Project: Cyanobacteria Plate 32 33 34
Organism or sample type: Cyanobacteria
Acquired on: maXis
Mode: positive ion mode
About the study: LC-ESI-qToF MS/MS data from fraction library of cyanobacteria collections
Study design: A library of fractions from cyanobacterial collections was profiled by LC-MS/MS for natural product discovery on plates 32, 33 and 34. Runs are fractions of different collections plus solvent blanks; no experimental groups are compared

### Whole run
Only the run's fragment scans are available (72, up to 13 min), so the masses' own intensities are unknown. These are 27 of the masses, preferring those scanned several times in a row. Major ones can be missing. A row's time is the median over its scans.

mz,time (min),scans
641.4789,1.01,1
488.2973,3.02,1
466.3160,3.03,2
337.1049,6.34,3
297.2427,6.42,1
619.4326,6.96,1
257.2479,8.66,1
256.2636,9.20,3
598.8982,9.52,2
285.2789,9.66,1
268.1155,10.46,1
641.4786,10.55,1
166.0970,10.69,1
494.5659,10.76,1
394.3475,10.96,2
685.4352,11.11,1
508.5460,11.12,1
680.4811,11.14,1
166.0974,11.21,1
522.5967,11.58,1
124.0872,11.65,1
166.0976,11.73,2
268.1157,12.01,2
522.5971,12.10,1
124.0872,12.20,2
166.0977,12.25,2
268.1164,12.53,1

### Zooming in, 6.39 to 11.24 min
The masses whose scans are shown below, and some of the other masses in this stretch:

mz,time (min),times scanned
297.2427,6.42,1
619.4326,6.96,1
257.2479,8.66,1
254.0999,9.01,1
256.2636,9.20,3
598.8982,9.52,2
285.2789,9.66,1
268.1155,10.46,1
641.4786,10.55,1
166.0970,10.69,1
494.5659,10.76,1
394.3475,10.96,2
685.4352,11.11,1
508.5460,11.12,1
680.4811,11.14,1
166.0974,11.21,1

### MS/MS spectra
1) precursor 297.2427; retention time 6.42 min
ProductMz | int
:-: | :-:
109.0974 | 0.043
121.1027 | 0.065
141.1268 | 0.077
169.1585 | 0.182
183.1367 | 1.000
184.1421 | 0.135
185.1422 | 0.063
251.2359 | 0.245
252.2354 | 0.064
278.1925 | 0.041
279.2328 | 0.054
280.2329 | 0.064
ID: Ion C18H33O3+, likely [M+H]+ of C18H32O3; structure open. (p = 0.89).
Peak assignments:
m/z 141.1268 C9H17O+
m/z 169.1585 C11H21O+
m/z 183.1367 C11H19O2+
m/z 251.2359 C17H31O+ (CH2O2 lost)
m/z 279.2328 C18H31O2+ (H2O lost)

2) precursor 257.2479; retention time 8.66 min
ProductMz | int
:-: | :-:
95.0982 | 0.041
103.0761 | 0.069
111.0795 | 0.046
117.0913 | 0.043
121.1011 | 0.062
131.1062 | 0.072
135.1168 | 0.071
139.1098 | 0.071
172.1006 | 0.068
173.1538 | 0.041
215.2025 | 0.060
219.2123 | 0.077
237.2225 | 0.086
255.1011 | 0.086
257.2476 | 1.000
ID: Composition C16H33O2+; not identified further.

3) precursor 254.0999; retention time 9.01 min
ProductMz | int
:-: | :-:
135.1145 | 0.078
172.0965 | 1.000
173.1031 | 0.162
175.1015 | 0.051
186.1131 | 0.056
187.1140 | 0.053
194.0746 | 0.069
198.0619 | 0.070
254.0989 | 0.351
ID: Ion C10H17NNaO5+, likely [M+Na]+ of C10H17NO5; structure open. (p = 0.90). Class: Carboxylic acids and derivatives.
Possible structures for C10H17NO5 [M+Na]+ (probability):
2-[acetyl(2-acetyloxyethyl)amino]ethyl acetate, CC(=O)OCCN(CCOC(C)=O)C(C)=O, p=0.42
(2-acetamido-3-acetyloxybutyl) acetate, CC(=O)NC(COC(C)=O)C(C)OC(C)=O, p=0.04
CC(=O)OCC(COC(C)=O)N(C)C(C)=O (in silico), p=0.03
something else, p=0.51
Peak assignments:
m/z 172.0965 C8H14NO3+ (C2H3NaO2 lost)
m/z 186.1131 C9H16NO3+ (CHNaO2 lost)
m/z 254.0989 precursor

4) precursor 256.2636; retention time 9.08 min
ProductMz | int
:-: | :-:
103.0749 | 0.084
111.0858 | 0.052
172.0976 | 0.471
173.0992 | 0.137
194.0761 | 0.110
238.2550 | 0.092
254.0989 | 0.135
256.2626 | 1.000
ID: Ion formula probably C16H34NO+.

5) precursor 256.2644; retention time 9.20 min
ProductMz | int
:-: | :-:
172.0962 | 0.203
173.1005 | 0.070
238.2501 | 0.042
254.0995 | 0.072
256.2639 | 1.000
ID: Ion formula probably C16H34NO+.

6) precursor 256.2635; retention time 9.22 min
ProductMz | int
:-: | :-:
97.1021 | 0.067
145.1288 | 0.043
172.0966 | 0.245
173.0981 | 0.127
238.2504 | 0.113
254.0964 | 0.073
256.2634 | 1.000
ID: Ion formula probably C16H34NO+.

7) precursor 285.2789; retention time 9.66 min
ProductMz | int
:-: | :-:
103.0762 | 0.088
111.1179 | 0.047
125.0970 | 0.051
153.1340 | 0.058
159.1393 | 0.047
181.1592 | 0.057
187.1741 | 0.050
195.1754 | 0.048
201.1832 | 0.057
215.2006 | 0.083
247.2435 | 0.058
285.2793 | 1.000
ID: Composition C18H37O2+; not identified further. A better scan would help confirm this.

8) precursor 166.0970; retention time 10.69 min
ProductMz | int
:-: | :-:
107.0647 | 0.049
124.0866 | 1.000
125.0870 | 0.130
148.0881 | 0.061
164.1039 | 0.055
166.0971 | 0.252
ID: Ion C8H12N3O+, likely [M+H]+ of C8H11N3O; structure open. A better scan would help confirm this. (p = 0.79).
Peak assignments:
m/z 124.0866 C6H10N3+ (C2H2O lost)
m/z 166.0971 precursor

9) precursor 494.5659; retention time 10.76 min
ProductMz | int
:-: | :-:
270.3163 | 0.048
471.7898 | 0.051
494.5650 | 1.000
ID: Ion formula probably C34H72N+. A better scan would help confirm this.

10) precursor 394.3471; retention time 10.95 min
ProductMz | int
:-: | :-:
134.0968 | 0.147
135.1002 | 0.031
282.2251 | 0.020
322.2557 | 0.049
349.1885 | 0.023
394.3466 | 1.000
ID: [M+H]+ of C28H43N; best candidate, uncertain: DODPA, CC(C)(C)CC(C)(C)c1ccc(Nc2ccc(C(C)(C)CC(C)(C)C)cc2)cc1. (p = 0.67). Class: Benzene and substituted derivatives.
Possible structures for C28H43N [M+H]+ (probability):
DODPA, CC(C)(C)CC(C)(C)c1ccc(Nc2ccc(C(C)(C)CC(C)(C)C)cc2)cc1, p=0.67
CCC(C)CC(C)(C)c1ccc(Nc2ccc(C(C)(C)CC(C)(C)C)cc2)cc1, p=0.15
CC(C)CCC(C)(C)c1ccc(Nc2ccc(C(C)(C)CC(C)(C)C)cc2)cc1, p=0.04
something else, p=0.14
Peak assignments:
m/z 134.0968 C9H12N+
m/z 394.3466 precursor

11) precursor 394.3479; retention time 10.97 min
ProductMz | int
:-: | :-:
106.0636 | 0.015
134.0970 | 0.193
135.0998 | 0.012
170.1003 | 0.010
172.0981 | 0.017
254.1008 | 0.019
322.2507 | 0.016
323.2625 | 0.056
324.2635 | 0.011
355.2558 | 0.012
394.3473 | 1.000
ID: Ion C28H44N+, likely [M+H]+ of C28H43N; structure open. (p = 0.76). Class: Benzene and substituted derivatives. A better scan would help confirm this.
Peak assignments:
m/z 134.0970 C9H12N+
m/z 322.2507 C23H32N+ (C5H12 lost)
m/z 323.2625 C23H33N+•
m/z 394.3473 precursor

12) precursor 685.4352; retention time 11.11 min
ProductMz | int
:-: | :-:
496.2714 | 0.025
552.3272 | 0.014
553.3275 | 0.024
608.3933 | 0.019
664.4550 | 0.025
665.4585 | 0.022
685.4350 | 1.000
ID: Ion formula probably C42H63NaO4P+. Another ion of the same compound would help confirm this.

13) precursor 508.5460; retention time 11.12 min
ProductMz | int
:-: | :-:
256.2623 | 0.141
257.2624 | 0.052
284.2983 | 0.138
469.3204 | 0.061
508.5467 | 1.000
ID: Ion C34H70NO+, likely [M+H]+ of C34H69NO; structure open.

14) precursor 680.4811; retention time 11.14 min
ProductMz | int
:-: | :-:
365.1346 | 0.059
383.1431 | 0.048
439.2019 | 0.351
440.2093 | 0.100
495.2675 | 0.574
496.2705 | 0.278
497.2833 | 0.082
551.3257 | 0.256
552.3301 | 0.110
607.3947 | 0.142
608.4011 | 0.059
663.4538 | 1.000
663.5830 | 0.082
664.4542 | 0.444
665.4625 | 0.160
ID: Likely Tris(2,4-di-tert-butylphenyl)phosphate, CC(C)(C)c1ccc(OP(=O)(Oc2ccc(C(C)(C)C)cc2C(C)(C)C)Oc2ccc(C(C)(C)C)cc2C(C)(C)C)c(C(C)(C)C)c1 (C42H63O4P, [M+NH4]+). (p = 0.78). Class: Organic phosphoric acids and derivatives.
Possible structures for C42H63O4P [M+NH4]+ (probability):
Tris(2,4-di-tert-butylphenyl)phosphate, CC(C)(C)c1ccc(OP(=O)(Oc2ccc(C(C)(C)C)cc2C(C)(C)C)Oc2ccc(C(C)(C)C)cc2C(C)(C)C)c(C(C)(C)C)c1, p=0.78
something else, p=0.22
Peak assignments:
m/z 383.1431 C22H24O4P+
m/z 439.2019 C26H32O4P+
m/z 495.2675 C30H40O4P+
m/z 497.2833 C30H42O4P+
m/z 551.3257 C34H48O4P+
m/z 607.3947 C38H56O4P+ (C4H11N lost)
m/z 663.4538 C42H64O4P+ (NH3 lost)

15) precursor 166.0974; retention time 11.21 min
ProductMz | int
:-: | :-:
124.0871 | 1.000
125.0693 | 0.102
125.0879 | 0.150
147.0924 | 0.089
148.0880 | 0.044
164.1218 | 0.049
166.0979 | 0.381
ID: Ion C8H12N3O+, likely [M+H]+ of C8H11N3O; structure open. A better scan would help confirm this. (p = 0.72).
Possible structures for C8H11N3O [M+H]+ (probability):
N-(2,5-dimethylpyrimidin-4-yl)acetamide, CC(=O)Nc1nc(C)ncc1C (in silico), p=0.06
CC(=O)Nc1cnc(C)nc1C (in silico), p=0.03
CC(=O)Nc1nc(C)cnc1C (in silico), p=0.03
something else, p=0.88
Peak assignments:
m/z 124.0871 C6H10N3+ (C2H2O lost)
m/z 148.0880 C8H10N3+ (H2O lost)
m/z 166.0979 precursor

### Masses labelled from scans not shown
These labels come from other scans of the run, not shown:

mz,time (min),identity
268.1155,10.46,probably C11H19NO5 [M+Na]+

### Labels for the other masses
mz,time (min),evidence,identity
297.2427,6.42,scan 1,probably C18H32O3 [M+H]+
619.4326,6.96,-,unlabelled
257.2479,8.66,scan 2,probably C16H33O2+
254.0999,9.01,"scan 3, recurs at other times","probably C10H17NO5 [M+Na]+ (perhaps background, or a peak's tail)"
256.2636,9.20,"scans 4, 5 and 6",tentatively C16H34NO+
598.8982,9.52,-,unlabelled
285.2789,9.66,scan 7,probably C18H37O2+
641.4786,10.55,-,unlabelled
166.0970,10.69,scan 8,probably C8H11N3O [M+H]+
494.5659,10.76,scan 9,tentatively C34H72N+
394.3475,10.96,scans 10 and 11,"tentatively DODPA, C28H43N [M+H]+, usually a lab contaminant"
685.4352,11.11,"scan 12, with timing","probably [M+Na]+ of the molecule that gives 680.4811 (likely Tris(2,4-di-tert-butylphenyl)phosphate), usually a lab contaminant"
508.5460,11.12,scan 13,probably C34H69NO [M+H]+
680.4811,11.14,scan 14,"likely Tris(2,4-di-tert-butylphenyl)phosphate, C42H63O4P [M+NH4]+, usually a lab contaminant"
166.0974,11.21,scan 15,probably C8H11N3O [M+H]+

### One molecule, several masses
- At 11.14 min, 2 masses probably come from one molecule, likely Tris(2,4-di-tert-butylphenyl)phosphate (C42H63O4P), usually a lab contaminant: 680.4811 [M+NH4]+ and 685.4352 [M+Na]+.